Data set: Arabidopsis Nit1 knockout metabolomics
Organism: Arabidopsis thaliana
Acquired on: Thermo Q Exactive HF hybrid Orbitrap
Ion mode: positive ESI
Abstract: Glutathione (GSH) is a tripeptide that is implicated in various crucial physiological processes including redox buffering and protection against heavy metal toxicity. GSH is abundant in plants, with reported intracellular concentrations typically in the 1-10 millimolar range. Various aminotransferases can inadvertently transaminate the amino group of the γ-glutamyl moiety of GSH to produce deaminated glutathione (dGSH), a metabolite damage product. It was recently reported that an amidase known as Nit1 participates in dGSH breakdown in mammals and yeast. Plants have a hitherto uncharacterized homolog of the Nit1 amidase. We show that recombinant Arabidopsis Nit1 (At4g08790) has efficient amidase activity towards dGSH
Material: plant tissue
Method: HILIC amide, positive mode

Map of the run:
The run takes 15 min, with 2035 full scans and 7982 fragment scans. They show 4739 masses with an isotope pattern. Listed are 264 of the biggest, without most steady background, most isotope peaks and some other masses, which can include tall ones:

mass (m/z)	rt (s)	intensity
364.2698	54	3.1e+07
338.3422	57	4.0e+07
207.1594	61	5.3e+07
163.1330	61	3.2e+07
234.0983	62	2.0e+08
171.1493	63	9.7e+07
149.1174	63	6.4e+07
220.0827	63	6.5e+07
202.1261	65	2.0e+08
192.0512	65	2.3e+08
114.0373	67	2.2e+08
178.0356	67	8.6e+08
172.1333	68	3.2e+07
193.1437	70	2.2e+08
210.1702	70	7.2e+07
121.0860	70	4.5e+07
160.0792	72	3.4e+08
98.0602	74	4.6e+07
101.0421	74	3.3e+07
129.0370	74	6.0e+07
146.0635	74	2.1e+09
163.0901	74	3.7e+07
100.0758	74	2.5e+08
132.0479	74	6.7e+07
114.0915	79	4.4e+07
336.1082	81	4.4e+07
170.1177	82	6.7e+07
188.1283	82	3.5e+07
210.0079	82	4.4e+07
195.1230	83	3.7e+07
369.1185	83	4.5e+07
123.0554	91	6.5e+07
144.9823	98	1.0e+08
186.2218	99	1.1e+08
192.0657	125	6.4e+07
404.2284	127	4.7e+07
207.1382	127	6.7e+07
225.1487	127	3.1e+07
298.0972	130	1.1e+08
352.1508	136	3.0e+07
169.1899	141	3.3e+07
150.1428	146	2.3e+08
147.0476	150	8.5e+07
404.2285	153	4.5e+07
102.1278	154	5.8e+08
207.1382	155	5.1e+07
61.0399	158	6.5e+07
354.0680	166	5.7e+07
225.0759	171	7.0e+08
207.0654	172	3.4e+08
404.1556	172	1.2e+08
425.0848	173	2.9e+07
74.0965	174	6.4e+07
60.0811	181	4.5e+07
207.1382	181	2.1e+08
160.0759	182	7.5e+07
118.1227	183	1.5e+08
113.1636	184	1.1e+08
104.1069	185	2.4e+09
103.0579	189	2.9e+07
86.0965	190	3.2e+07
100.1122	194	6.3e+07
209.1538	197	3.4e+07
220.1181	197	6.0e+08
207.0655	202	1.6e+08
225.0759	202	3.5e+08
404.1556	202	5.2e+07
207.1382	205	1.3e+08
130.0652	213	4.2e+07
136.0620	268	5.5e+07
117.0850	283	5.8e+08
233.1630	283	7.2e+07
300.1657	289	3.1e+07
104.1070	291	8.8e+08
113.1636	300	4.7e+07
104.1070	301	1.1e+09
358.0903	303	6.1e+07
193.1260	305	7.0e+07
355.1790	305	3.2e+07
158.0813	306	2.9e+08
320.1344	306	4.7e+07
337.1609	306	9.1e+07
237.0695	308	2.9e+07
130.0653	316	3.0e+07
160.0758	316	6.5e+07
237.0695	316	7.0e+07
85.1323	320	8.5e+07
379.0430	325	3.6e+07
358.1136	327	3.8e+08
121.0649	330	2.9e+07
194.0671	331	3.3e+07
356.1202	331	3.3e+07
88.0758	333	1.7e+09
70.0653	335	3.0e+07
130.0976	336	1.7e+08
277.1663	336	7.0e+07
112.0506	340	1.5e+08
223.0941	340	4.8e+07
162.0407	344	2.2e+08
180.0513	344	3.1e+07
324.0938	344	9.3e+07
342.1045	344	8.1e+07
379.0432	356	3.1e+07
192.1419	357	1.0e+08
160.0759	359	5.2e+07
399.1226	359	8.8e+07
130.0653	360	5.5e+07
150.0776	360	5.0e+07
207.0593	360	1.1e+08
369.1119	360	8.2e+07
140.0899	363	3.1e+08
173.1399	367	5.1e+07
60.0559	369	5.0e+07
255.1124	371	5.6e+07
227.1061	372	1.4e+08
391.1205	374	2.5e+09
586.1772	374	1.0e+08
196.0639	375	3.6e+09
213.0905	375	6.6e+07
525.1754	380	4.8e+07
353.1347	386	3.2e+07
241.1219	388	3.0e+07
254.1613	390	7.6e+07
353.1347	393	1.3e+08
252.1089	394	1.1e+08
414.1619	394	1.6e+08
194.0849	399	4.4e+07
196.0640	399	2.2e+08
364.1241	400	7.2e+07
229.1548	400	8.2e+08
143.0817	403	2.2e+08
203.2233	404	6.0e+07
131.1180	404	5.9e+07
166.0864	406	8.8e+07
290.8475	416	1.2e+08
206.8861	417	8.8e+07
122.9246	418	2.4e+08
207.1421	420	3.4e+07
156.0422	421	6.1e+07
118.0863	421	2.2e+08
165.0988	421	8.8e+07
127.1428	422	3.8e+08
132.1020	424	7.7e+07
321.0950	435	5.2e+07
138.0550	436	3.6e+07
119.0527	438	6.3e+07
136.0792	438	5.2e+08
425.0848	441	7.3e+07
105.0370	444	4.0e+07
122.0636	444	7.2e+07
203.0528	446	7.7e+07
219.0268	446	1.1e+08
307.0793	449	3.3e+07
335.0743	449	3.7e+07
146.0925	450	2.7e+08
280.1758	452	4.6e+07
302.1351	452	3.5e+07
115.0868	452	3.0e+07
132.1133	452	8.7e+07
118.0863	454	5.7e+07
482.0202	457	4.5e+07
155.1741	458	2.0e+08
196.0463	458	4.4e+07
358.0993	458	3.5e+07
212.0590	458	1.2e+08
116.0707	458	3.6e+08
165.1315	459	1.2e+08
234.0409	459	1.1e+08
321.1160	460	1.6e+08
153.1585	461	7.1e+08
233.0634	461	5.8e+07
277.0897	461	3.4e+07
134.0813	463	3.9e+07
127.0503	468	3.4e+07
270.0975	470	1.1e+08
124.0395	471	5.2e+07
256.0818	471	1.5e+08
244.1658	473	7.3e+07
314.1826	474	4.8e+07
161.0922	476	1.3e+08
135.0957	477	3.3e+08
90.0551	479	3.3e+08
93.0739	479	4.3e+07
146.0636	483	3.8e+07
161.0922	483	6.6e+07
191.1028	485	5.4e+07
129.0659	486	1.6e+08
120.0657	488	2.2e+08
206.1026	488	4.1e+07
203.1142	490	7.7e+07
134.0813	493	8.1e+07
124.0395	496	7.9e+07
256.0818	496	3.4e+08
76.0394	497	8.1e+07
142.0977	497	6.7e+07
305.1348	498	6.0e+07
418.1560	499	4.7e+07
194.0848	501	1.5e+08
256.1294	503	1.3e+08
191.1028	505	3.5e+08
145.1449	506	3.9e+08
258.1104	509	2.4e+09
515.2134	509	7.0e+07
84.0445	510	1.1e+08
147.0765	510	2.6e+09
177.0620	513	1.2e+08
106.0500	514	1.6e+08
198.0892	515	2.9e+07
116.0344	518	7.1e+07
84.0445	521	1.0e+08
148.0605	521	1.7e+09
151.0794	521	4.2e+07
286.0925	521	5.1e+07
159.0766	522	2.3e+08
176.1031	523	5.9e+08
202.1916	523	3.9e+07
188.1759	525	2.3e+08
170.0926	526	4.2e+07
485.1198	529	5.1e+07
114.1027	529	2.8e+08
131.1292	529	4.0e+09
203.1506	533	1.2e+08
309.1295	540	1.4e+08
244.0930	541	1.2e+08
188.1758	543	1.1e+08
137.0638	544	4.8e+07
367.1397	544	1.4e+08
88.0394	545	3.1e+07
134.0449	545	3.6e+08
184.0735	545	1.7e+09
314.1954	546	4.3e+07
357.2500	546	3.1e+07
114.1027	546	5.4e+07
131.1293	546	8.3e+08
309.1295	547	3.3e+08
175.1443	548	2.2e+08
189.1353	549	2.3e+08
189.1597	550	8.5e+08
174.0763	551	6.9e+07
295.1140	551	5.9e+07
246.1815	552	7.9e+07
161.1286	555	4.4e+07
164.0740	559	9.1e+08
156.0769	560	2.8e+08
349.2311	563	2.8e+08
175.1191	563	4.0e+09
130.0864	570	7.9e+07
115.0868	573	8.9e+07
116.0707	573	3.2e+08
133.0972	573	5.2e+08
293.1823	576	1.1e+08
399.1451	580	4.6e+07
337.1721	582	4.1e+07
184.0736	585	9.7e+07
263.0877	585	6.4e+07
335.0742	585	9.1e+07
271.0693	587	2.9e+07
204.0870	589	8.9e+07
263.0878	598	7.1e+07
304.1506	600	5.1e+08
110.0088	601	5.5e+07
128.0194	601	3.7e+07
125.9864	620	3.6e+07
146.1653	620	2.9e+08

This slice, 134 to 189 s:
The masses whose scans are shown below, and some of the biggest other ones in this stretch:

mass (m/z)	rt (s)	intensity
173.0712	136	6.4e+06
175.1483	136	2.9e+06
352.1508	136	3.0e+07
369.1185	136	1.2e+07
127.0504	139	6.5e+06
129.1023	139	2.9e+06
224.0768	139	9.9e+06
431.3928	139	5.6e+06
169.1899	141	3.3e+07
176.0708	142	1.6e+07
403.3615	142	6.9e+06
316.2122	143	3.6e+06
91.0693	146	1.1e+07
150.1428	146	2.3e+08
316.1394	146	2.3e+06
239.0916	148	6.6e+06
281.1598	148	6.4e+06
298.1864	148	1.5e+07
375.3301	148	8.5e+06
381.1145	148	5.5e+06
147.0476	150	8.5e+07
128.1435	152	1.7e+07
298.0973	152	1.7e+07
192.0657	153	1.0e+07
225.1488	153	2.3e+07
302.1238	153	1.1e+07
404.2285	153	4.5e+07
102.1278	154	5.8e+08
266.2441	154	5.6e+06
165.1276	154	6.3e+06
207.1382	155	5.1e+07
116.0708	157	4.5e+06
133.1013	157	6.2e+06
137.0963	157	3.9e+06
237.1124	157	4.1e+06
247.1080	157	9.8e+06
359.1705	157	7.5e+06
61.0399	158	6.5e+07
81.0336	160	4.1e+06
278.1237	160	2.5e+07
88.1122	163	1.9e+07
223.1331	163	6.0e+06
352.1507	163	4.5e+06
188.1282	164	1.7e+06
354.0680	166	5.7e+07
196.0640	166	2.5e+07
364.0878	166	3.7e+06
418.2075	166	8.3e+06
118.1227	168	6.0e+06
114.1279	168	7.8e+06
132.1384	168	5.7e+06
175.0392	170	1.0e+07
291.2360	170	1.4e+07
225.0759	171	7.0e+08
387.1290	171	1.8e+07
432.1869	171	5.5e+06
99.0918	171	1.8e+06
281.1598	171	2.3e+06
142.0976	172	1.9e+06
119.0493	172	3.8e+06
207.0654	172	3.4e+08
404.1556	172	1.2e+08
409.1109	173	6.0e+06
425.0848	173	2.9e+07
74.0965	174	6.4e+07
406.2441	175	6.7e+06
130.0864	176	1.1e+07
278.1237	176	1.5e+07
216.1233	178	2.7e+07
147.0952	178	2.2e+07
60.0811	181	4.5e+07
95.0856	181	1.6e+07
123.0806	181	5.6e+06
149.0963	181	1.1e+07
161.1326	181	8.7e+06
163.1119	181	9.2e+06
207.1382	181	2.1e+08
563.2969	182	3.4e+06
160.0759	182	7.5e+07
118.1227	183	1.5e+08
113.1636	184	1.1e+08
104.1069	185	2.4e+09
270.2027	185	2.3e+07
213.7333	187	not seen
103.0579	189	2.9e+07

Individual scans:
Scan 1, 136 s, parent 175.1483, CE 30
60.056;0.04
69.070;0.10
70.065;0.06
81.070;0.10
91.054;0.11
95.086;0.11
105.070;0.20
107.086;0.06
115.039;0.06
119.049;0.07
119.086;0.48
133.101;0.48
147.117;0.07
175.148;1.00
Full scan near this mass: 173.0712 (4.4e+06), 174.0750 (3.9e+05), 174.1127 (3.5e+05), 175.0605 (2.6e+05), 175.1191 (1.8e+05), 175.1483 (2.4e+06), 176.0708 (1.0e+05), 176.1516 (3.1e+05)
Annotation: Neutral losses: C2H4 to 147.117, C3H6 to 133.101, C4H8 to 119.086, C5H8 to 107.086. Fragments with one fitting formula: 147.117 C11H15+, 133.101 C10H13+, 119.086 C9H11+, 107.086 C8H11+, 105.070 C8H9+, 95.086 C7H11+, 91.054 C7H7+, 81.070 C6H9+, 69.070 C5H9+. Often a marker: 91.054 (benzyl or tropylium); isomers are possible. No formula scored well. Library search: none.

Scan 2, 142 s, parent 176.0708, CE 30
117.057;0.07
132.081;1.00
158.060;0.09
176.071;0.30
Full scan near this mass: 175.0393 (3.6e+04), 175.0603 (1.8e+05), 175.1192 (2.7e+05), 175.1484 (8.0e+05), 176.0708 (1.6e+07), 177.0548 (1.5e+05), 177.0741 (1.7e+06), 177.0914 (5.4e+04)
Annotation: The ion is C10H10NO2+. Likely class: Indoles and derivatives.
Peak assignments:
  132.081: C9H10N+ loss of CO2
  158.060: C10H8NO+ loss of H2O
  176.071: C10H10NO2+ precursor

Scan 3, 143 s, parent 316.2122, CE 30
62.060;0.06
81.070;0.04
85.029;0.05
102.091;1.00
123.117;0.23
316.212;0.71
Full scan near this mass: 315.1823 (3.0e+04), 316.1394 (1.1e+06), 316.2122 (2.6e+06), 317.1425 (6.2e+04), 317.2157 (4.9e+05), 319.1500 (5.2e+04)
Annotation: Ion C16H30NO5+, likely [M+H]+ of C16H29NO5; structure open.
Peak assignments:
  62.060: C2H8NO+
  81.070: C6H9+
  85.029: C4H5O2+
  102.091: C5H12NO+
  123.117: C9H15+
  316.212: C16H30NO5+ precursor
Structure candidates for C16H29NO5 [M+H]+, most likely first:
  COC(=O)CCC(=O)OCCN1C(C)(C)CC(O)CC1(C)C, p=0.11
  CC1(C)CC(OC(=O)CCCC(=O)O)CC(C)(C)N1CCO (in silico), p=0.03
  COC(=O)CCC(=O)OC1CC(C)(C)N(CCO)C(C)(C)C1 (in silico), p=0.03
  other, p=0.83

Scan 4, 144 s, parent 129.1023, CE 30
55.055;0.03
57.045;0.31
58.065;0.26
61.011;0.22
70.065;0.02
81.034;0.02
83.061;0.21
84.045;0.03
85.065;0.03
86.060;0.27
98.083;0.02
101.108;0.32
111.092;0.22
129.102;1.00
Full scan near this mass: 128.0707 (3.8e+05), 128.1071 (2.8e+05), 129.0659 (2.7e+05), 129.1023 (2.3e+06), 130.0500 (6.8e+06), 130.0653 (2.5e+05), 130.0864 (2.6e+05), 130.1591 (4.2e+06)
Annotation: Ion C6H13N2O+, likely [M+H]+ of C6H12N2O; structure open.
Peak assignments:
  55.055: C4H7+ loss of C2H6N2O
  57.045: C2H5N2+ loss of C4H8O
  58.065: C3H8N+ loss of C3H5NO
  70.065: C4H8N+ loss of C2H5NO
  83.061: C4H7N2+ loss of C2H6O
  84.045: C4H6NO+ loss of C2H7N
  86.060: C4H8NO+ loss of C2H5N
  101.108: C5H13N2+ loss of CO
  111.092: C6H11N2+ loss of H2O
  129.102: C6H13N2O+ precursor

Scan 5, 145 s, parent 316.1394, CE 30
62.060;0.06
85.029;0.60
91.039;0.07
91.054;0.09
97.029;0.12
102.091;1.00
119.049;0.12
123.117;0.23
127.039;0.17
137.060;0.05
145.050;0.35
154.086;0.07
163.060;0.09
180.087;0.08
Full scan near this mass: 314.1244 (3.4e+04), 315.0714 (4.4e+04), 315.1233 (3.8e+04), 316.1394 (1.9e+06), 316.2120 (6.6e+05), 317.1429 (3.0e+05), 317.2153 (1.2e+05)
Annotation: The ion is C14H22NO7+.
Peak assignments:
  85.029: C4H5O2+
  91.039: C3H7O3+
  91.054: C7H7+
  97.029: C5H5O2+
  119.049: C8H7O+
  123.117: C9H15+
  127.039: C6H7O3+
  137.060: C8H9O2+
  145.050: C6H9O4+
  154.086: C8H12NO2+
  163.060: C6H11O5+
  180.087: C6H14NO5+

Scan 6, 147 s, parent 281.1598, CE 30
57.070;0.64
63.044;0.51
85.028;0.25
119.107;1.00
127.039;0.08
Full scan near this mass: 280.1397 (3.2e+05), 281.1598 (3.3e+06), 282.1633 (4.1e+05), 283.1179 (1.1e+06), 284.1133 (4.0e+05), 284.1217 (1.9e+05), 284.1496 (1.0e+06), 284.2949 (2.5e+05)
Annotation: Ion C12H25O7+, likely [M+H]+ of C12H24O7; structure open. Likely class: Organooxygen compounds.
Peak assignments:
  57.070: C4H9+
  63.044: C2H7O2+
  85.028: C4H5O2+
  119.107: C6H15O2+
  127.039: C6H7O3+
Structure candidates for C12H24O7 [M+H]+, most likely first:
  2-(2-butoxyethoxy)-6-(hydroxymethyl)oxane-3,4,5-triol, CCCCOCCOC1OC(CO)C(O)C(O)C1O (in silico), p=0.22
  other, p=0.78

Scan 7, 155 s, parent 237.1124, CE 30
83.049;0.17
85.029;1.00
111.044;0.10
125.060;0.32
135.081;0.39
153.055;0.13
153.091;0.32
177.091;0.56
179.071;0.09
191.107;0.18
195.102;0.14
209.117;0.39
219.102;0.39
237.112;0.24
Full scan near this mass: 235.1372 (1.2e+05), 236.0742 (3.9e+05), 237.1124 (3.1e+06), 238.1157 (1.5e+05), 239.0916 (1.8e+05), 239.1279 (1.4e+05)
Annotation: Ion C13H17O4+, likely [M+H]+ of C13H16O4; structure open.
Peak assignments:
  83.049: C5H7O+
  85.029: C4H5O2+
  111.044: C6H7O2+
  125.060: C7H9O2+
  135.081: C9H11O+
  153.055: C8H9O3+ loss of C5H8O
  153.091: C9H13O2+ loss of C4H4O2
  177.091: C11H13O2+ loss of C2H4O2
  179.071: C10H11O3+ loss of C3H6O
  191.107: C12H15O2+ loss of CH2O2
  195.102: C11H15O3+ loss of C2H2O
  209.117: C12H17O3+ loss of CO
  219.102: C13H15O3+ loss of H2O
  237.112: C13H17O4+ precursor
Structure candidates for C13H16O4 [M+H]+, most likely first:
  CC1(C)CC(=O)C2=C(C1)OC1OC(=O)CC21C, p=0.08
  CC1(C)CC(=O)C2=C(C1)OC1(C)OC(=O)CC21, p=0.05
  other, p=0.87

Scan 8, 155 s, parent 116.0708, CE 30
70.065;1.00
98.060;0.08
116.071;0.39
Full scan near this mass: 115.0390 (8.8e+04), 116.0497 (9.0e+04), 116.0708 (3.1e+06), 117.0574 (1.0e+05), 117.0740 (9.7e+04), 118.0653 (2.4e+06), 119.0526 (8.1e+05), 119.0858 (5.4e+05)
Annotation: The ion is C5H10NO2+. Likely class: Carboxylic acids and derivatives. Possibly formed in the source.
Peak assignments:
  70.065: C4H8N+ loss of CH2O2
  98.060: C5H8NO+ loss of H2O
  116.071: C5H10NO2+ precursor

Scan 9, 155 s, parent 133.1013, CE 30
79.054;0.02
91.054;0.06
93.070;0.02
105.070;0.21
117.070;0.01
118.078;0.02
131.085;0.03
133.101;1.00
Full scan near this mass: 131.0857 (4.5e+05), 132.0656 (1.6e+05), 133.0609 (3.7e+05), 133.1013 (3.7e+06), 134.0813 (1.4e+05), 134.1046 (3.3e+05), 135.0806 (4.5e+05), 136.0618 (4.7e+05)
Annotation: The ion is C10H13+.
Peak assignments:
  79.054: C6H7+ loss of C4H6
  91.054: C7H7+ loss of C3H6
  93.070: C7H9+ loss of C3H4
  105.070: C8H9+ loss of C2H4
  117.070: C9H9+ loss of CH4
  118.078: C9H10+•
  133.101: C10H13+ precursor

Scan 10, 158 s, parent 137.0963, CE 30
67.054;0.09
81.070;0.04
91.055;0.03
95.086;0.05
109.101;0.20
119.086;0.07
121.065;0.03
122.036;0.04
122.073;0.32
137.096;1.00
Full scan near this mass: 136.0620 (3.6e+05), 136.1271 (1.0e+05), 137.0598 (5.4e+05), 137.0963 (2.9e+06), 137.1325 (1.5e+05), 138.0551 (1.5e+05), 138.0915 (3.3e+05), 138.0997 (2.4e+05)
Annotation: The ion is C9H13O+.
Peak assignments:
  67.054: C5H7+ loss of C4H6O
  81.070: C6H9+ loss of C3H4O
  91.055: C7H7+ loss of C2H6O
  95.086: C7H11+ loss of C2H2O
  109.101: C8H13+ loss of CO
  119.086: C9H11+ loss of H2O
  121.065: C8H9O+ loss of CH4
  122.073: C8H10O+•
  137.096: C9H13O+ precursor

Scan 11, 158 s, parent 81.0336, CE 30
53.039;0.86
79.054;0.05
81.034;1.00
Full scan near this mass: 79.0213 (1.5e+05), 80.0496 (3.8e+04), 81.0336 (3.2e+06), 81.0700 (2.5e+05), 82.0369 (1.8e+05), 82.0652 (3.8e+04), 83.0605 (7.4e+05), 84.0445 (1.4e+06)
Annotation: The ion is C5H5O+.
Peak assignments:
  53.039: C4H5+ loss of CO
  81.034: C5H5O+ precursor

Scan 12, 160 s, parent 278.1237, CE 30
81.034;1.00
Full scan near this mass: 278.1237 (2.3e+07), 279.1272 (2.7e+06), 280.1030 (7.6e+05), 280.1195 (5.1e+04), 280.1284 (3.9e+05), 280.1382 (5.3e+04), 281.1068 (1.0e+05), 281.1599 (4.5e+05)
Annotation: Ion C11H20NO7+, likely [M+NH4]+ of C11H16O7; structure open. Likely class: Organooxygen compounds.
Peak assignments:
  81.034: C5H5O+
Structure candidates for C11H16O7 [M+NH4]+, most likely first:
  2-(furan-2-ylmethoxy)-6-(hydroxymethyl)oxane-3,4,5-triol, OCC1OC(OCc2ccco2)C(O)C(O)C1O (in silico), p=0.19
  beta-Furfuryl-beta-glucoside, OCC1OC(OCc2ccoc2)C(O)C(O)C1O, p=0.06
  other, p=0.75

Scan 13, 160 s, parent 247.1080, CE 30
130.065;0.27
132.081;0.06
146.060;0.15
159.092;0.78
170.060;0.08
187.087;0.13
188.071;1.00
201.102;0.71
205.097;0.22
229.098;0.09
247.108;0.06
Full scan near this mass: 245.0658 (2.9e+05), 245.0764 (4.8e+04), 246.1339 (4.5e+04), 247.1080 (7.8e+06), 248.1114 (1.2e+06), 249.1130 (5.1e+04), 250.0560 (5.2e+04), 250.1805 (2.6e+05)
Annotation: Putatively N-Acetyltryptophan (C13H14N2O3, [M+H]+): CC(O)=NC(Cc1c[nH]c2ccccc12)C(=O)O.
Peak assignments:
  130.065: C9H8N+ indolylmethyl (quinolinium)
  132.081: C9H10N+
  146.060: C9H8NO+
  159.092: C10H11N2+ tryptophan immonium
  170.060: C11H8NO+ loss of C2H7NO2
  187.087: C11H11N2O+ loss of C2H4O2
  188.071: C11H10NO2+ loss of C2H5NO
  201.102: C12H13N2O+ loss of CH2O2
  205.097: C11H13N2O2+ loss of C2H2O
  229.098: C13H13N2O2+ loss of H2O
  247.108: C13H15N2O3+ precursor

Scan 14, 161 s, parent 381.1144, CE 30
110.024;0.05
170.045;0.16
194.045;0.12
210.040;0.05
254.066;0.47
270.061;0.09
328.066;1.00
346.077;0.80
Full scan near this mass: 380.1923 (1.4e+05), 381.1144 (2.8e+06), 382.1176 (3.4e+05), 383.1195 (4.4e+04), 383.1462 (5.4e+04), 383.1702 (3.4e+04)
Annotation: Ion C13H21N2O11+, likely [M+NH4]+ of C13H17NO11; structure open.
Peak assignments:
  110.024: C5H4NO2+
  170.045: C7H8NO4+
  194.045: C9H8NO4+
  254.066: C11H12NO6+
  270.061: C11H12NO7+
  328.066: C13H14NO9+ loss of 2 H2O + NH3
  346.077: C13H16NO10+ loss of H2O + NH3

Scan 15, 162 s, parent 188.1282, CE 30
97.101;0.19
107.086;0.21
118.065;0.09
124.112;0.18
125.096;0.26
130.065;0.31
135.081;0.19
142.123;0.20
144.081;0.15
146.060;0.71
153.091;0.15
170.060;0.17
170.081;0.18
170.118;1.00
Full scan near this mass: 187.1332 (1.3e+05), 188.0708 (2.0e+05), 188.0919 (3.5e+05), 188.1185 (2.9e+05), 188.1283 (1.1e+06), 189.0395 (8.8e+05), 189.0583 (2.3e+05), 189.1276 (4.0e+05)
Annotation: Ion C9H18NO3+, likely [M+H]+ of C9H17NO3; structure open.
Peak assignments:
  97.101: C7H13+ loss of C2H5NO3
  107.086: C8H11+
  118.065: C8H8N+
  124.112: C8H14N+ loss of CH2O2 + H2O
  125.096: C8H13O+ loss of CH5NO2
  135.081: C9H11O+ loss of 2 H2O + NH3
  142.123: C8H16NO+ loss of CH2O2
  153.091: C9H13O2+ loss of H2O + NH3
  170.118: C9H16NO2+ loss of H2O

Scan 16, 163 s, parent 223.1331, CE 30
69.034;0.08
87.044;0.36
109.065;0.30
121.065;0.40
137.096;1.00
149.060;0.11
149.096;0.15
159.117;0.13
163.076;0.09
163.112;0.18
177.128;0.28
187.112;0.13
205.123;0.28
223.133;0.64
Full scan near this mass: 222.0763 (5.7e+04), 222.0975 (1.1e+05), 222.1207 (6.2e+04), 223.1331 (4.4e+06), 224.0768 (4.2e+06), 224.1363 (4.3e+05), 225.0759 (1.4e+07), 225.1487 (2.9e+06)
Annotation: Level 3: related to the [M+H-H2O]+ ion of 2-(6-hydroxy-6-methyloctyl)-2H-furan-5-one, CCC(C)(O)CCCCCC1C=CC(=O)O1, with +O -H2 (+13.9793 Da). That gives C13H19O3+. Treat the relationship as a lead only.
Peak assignments:
  69.034: C4H5O+
  109.065: C7H9O+
  121.065: C8H9O+
  137.096: C9H13O+ loss of C4H6O2
  149.060: C9H9O2+ loss of C4H10O
  149.096: C10H13O+ loss of C3H6O2
  163.076: C10H11O2+ loss of C3H8O
  163.112: C11H15O+ loss of C2H4O2
  177.128: C12H17O+ loss of CH2O2
  187.112: C13H15O+ loss of 2 H2O
  205.123: C13H17O2+ loss of H2O
  223.133: C13H19O3+ precursor

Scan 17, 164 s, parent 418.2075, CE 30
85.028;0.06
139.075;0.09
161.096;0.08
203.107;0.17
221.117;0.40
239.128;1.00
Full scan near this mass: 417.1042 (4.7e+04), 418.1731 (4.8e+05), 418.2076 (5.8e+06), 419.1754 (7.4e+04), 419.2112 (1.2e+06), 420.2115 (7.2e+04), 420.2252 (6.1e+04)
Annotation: Ion C19H32NO9+, likely [M+NH4]+ of C19H28O9; structure open.
Peak assignments:
  85.028: C4H5O2+
  139.075: C8H11O2+
  161.096: C11H13O+
  203.107: C13H15O2+
  221.117: C13H17O3+
  239.128: C13H19O4+
Structure candidates for C19H28O9 [M+NH4]+, most likely first:
  CC(=O)C=CC12OC1(C)C(=O)C(OC1OC(CO)C(O)C(O)C1O)CC2(C)C, p=0.21
  Hexose +, CC1=CC(=O)CC(C)(C)C1(O)C=CC(=O)COC1OC(CO)C(O)C(O)C1O, p=0.08
  CC(=O)C=CC12OC1(C)C(OC1OC(CO)C(O)C(O)C1O)C(=O)CC2(C)C (in silico), p=0.06
  other, p=0.65

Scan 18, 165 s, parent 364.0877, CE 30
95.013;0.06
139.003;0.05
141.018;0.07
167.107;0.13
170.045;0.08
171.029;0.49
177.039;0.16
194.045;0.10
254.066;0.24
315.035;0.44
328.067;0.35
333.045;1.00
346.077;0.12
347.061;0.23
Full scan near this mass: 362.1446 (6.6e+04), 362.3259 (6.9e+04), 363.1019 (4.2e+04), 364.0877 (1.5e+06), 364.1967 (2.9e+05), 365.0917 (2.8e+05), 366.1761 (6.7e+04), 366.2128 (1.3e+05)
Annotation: Best ion formula, uncertain: C13H18NO11+.
Peak assignments:
  95.013: C5H3O2+
  141.018: C6H5O4+
  167.107: C10H15O2+
  170.045: C7H8NO4+
  171.029: C7H7O5+
  177.039: C6H9O6+
  194.045: C9H8NO4+
  254.066: C11H12NO6+
  315.035: C12H11O10+
  328.067: C13H14NO9+ loss of 2 H2O
  333.045: C12H13O11+ loss of CH5N
  346.077: C13H16NO10+ loss of H2O
  347.061: C13H15O11+ loss of NH3

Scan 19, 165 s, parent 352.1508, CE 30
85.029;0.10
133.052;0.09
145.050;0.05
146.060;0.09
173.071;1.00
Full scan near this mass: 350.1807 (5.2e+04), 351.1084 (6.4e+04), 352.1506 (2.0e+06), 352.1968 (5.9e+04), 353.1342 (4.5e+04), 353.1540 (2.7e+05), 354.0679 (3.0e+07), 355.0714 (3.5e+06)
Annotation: Ion C16H22N3O6+, likely [M+NH4]+ of C16H18N2O6; structure open.
Peak assignments:
  85.029: C4H5O2+
  145.050: C6H9O4+
  146.060: C9H8NO+
  173.071: C10H9N2O+
Structure candidates for C16H18N2O6 [M+NH4]+, most likely first:
  Cappariloside A, N#CCc1c[nH]c2cccc(OC3OC(CO)C(O)C(O)C3O)c12, p=0.23
  N#CCc1c[nH]c2cc(OC3OC(CO)C(O)C(O)C3O)ccc12, p=0.08
  other, p=0.69

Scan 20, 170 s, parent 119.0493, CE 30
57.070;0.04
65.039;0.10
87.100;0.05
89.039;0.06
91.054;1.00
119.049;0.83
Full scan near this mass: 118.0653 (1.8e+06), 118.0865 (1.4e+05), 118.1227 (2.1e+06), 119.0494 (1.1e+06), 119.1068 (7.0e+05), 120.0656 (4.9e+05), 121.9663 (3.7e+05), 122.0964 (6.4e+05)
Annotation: The ion is C8H7O+.
Peak assignments:
  65.039: C5H5+ loss of C3H2O
  89.039: C7H5+ loss of CH2O
  91.054: C7H7+ loss of CO
  119.049: C8H7O+ precursor

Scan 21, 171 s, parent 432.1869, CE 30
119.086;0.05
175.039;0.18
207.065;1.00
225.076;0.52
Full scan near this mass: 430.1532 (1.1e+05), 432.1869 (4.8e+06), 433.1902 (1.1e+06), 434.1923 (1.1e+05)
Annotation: Ion C19H30NO10+, likely [M+NH4]+ of C19H26O10; structure open.
Peak assignments:
  119.086: C9H11+
  175.039: C10H7O3+
  207.065: C11H11O4+
  225.076: C11H13O5+
Structure candidates for C19H26O10 [M+NH4]+, most likely first:
  CCOC1OC(COC(=O)C=Cc2cc(OC)c(O)c(OC)c2)C(O)C(O)C1O (in silico), p=0.13
  CCOC1OC(CO)C(O)C(O)C1OC(=O)C=Cc1cc(OC)c(O)c(OC)c1, p=0.05
  other, p=0.82

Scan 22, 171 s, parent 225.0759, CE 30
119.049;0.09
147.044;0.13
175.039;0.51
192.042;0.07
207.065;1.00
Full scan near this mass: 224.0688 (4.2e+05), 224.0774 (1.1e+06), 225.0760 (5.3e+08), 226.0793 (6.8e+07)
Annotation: Putatively Sinapic acid (C11H12O5, [M+H]+): COc1cc(C=CC(=O)O)cc(OC)c1O Regioisomers cannot be ruled out by MS2.
Peak assignments:
  119.049: C8H7O+
  147.044: C9H7O2+ coumaroyl acylium
  175.039: C10H7O3+
  207.065: C11H11O4+ loss of H2O

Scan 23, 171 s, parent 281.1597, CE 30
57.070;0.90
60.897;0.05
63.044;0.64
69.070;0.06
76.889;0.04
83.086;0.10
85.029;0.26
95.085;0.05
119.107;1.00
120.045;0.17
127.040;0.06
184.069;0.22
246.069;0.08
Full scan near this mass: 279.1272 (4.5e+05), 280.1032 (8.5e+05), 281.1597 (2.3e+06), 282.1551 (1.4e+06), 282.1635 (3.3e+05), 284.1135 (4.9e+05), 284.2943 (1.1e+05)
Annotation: Ion C12H25O7+, likely [M+H]+ of C12H24O7; structure open.
Peak assignments:
  57.070: C4H9+
  63.044: C2H7O2+
  69.070: C5H9+
  83.086: C6H11+
  85.029: C4H5O2+
  95.085: C7H11+
  119.107: C6H15O2+
  127.040: C6H7O3+
Structure candidates for C12H24O7 [M+H]+, most likely first:
  2-(2-butoxyethoxy)-6-(hydroxymethyl)oxane-3,4,5-triol, CCCCOCCOC1OC(CO)C(O)C(O)C1O (in silico), p=0.22
  other, p=0.78

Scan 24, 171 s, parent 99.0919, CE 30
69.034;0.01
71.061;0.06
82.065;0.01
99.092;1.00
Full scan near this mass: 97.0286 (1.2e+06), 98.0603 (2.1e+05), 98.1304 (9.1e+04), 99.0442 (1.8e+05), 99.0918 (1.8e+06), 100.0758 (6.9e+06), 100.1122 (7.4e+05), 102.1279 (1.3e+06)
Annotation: The ion is C5H11N2+.
Peak assignments:
  71.061: C3H7N2+ loss of C2H4
  82.065: C5H8N+ loss of NH3
  99.092: C5H11N2+ precursor

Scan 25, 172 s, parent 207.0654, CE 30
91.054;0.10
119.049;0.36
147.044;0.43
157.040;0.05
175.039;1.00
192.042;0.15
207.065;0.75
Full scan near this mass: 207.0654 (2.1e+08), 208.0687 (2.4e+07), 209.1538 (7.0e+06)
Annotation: Elutes with scan 22, and the two masses fit one molecule, C11H12O5, as [M+H]+ there and [M+H-H2O]+ here. That would make the ion C11H11O4+.
Peak assignments:
  91.054: C7H7+
  119.049: C8H7O+ loss of C3H4O3
  147.044: C9H7O2+ loss of C2H4O2
  175.039: C10H7O3+ loss of CH4O
  192.042: C10H8O4+•
  207.065: C11H11O4+ precursor

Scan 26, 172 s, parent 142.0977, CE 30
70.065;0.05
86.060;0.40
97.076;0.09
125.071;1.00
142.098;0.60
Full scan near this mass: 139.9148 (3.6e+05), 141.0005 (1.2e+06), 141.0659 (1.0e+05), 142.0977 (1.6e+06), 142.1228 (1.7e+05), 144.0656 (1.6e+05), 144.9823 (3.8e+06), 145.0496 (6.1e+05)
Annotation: The ion is C6H12N3O+.
Peak assignments:
  70.065: C4H8N+ loss of C2H4N2O
  86.060: C4H8NO+ loss of C2H4N2
  97.076: C5H9N2+ loss of CH3NO
  125.071: C6H9N2O+ loss of NH3
  142.098: C6H12N3O+ precursor

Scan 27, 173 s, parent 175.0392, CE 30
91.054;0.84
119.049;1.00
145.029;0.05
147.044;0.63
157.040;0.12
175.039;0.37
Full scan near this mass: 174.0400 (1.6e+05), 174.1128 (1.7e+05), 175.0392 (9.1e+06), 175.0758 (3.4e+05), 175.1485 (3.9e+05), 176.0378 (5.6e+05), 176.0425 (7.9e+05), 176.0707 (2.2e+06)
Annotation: Elutes with scan 22, whose fragments include this mass, so it may be a piece broken off in the ion source. From this scan alone: The ion is C10H7O3+. Possibly formed in the source.
Peak assignments:
  91.054: C7H7+ loss of C3O3
  119.049: C8H7O+ loss of C2O2
  145.029: C9H5O2+ loss of CH2O
  147.044: C9H7O2+ loss of CO
  175.039: C10H7O3+ precursor

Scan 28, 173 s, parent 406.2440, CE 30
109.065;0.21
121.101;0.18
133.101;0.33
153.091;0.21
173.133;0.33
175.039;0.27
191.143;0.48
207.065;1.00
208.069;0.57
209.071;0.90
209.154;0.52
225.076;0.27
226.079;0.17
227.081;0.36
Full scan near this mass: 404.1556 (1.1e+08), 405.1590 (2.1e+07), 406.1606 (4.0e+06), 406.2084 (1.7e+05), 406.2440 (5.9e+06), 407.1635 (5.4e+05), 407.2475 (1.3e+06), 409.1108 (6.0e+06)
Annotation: Ion C19H36NO8+, likely [M+NH4]+ of C19H32O8; structure open.
Peak assignments:
  109.065: C7H9O+
  121.101: C9H13+
  133.101: C10H13+
  153.091: C9H13O2+
  173.133: C13H17+
  175.039: C10H7O3+
  191.143: C13H19O+
  207.065: C11H11O4+
  209.154: C13H21O2+

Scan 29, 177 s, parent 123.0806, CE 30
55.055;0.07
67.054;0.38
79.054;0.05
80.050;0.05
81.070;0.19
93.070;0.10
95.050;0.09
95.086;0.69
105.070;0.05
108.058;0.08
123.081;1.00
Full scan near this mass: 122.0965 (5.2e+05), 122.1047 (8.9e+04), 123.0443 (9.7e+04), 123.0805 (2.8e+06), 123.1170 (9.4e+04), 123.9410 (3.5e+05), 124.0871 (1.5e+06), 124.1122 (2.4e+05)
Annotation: The ion is C8H11O+.
Peak assignments:
  55.055: C4H7+ loss of C4H4O
  67.054: C5H7+ loss of C3H4O
  79.054: C6H7+ loss of C2H4O
  81.070: C6H9+ loss of C2H2O
  93.070: C7H9+ loss of CH2O
  95.050: C6H7O+ loss of C2H4
  95.086: C7H11+ loss of CO
  105.070: C8H9+ loss of H2O
  108.058: C7H8O+•
  123.081: C8H11O+ precursor

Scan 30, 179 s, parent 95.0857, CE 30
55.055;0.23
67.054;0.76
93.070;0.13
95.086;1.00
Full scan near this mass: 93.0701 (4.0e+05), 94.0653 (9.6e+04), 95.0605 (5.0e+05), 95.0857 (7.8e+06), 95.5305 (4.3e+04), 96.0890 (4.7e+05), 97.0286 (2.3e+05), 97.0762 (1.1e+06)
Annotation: The ion is C7H11+.
Peak assignments:
  55.055: C4H7+ loss of C3H4
  67.054: C5H7+ loss of C2H4
  95.086: C7H11+ precursor

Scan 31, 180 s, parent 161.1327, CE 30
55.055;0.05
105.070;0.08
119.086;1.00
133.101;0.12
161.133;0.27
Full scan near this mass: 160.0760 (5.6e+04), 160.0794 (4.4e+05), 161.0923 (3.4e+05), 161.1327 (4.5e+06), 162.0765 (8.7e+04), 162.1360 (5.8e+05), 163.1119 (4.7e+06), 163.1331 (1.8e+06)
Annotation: The ion is C12H17+.
Peak assignments:
  55.055: C4H7+
  105.070: C8H9+ loss of C4H8
  119.086: C9H11+ loss of C3H6
  133.101: C10H13+ loss of C2H4
  161.133: C12H17+ precursor

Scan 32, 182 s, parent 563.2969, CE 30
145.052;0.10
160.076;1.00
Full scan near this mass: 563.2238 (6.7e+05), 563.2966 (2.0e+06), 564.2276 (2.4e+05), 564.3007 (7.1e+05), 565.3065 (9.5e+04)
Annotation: Formula candidates: C29H43N2O9+ 0.69. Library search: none.

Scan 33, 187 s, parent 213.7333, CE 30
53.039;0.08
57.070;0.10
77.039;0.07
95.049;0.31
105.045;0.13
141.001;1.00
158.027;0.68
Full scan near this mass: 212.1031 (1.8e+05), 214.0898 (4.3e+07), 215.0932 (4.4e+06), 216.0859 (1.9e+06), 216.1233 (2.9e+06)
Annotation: No formula scored well. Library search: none.

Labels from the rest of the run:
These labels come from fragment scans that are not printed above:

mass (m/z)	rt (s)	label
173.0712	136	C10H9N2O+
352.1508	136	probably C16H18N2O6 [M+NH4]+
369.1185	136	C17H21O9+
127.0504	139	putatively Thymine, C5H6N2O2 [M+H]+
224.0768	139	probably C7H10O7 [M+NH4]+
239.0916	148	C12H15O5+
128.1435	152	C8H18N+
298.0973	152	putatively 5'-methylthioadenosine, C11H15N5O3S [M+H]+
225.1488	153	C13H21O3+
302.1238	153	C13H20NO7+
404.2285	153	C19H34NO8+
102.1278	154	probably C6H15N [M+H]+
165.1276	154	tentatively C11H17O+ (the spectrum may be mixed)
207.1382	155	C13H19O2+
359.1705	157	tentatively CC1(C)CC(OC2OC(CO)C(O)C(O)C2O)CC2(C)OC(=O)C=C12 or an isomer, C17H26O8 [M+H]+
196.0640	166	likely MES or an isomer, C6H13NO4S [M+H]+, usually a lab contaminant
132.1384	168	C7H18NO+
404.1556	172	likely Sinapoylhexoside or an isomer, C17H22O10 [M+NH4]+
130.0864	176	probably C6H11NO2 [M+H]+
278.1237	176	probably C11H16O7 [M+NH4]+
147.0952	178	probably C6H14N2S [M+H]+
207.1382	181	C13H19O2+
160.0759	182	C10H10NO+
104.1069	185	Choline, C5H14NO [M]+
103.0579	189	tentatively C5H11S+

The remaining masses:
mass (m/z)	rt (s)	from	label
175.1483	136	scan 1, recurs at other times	not assigned (perhaps background, or a peak's tail)
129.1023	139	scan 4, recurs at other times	probably C6H12N2O [M+H]+ (perhaps background, or a peak's tail)
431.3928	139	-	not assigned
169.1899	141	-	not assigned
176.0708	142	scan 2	C10H10NO2+
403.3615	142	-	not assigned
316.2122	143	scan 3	probably C16H29NO5 [M+H]+
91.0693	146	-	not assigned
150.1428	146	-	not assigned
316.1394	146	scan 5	C14H22NO7+
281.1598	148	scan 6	probably C12H24O7 [M+H]+
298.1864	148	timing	probably [M+NH4]+ of the molecule that gives 281.1598 (C12H24O7)
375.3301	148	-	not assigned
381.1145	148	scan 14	probably C13H17NO11 [M+NH4]+
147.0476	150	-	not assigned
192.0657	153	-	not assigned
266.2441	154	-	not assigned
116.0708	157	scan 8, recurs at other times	C5H10NO2+ (perhaps background, or a peak's tail)
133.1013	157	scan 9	C10H13+
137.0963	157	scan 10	C9H13O+
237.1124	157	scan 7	probably C13H16O4 [M+H]+
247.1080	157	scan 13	putatively N-Acetyltryptophan, C13H14N2O3 [M+H]+
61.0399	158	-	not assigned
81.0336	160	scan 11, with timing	C5H5O+, probably an in-source fragment of the molecule that gives 278.1237 (C11H16O7)
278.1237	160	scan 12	probably C11H16O7 [M+NH4]+
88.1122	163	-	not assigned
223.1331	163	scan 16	C13H19O3+
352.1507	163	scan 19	probably C16H18N2O6 [M+NH4]+
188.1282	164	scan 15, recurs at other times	probably C9H17NO3 [M+H]+ (perhaps background, or a peak's tail)
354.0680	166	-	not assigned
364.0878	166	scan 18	tentatively C13H18NO11+
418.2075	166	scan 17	probably C19H28O9 [M+NH4]+
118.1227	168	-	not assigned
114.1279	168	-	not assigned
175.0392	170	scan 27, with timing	C10H7O3+, probably an in-source fragment of the molecule that gives 225.0759 (putatively Sinapic acid)
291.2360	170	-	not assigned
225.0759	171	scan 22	putatively Sinapic acid, C11H12O5 [M+H]+
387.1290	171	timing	probably [M+H]+ of the molecule that gives 404.1556 (likely Sinapoylhexoside or an isomer)
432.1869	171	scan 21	probably C19H26O10 [M+NH4]+
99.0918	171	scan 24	C5H11N2+
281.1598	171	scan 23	probably C12H24O7 [M+H]+
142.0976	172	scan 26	C6H12N3O+
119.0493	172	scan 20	C8H7O+
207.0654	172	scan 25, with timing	probably [M+H-H2O]+ of the molecule that gives 225.0759 (putatively Sinapic acid)
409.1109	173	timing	probably [M+Na]+ of the molecule that gives 404.1556 (likely Sinapoylhexoside or an isomer)
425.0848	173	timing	probably [M+K]+ of the molecule that gives 404.1556 (likely Sinapoylhexoside or an isomer)
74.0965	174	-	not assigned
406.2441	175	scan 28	probably C19H32O8 [M+NH4]+
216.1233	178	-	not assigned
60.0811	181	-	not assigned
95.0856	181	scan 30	C7H11+
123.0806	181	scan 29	C8H11O+
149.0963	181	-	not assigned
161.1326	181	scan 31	C12H17+
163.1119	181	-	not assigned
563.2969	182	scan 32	not assigned
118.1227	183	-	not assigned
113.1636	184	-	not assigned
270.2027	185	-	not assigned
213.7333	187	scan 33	not assigned

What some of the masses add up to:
- At 148 s, 2 masses probably come from one molecule, C12H24O7: 281.1598 [M+H]+ and 298.1864 [M+NH4]+.
- At 160 s, 2 masses probably come from one molecule, C11H16O7: 278.1237 [M+NH4]+ and 81.0336 fragment.
- At 171 s, 3 masses probably come from one molecule, putatively Sinapic acid (C11H12O5): 225.0759 [M+H]+, 207.0654 [M+H-H2O]+ and 175.0392 fragment.
- At 172 s, 4 masses probably come from one molecule, likely Sinapoylhexoside or an isomer (C17H22O10): 404.1556 [M+NH4]+, 387.1290 [M+H]+, 409.1109 [M+Na]+ and 425.0848 [M+K]+.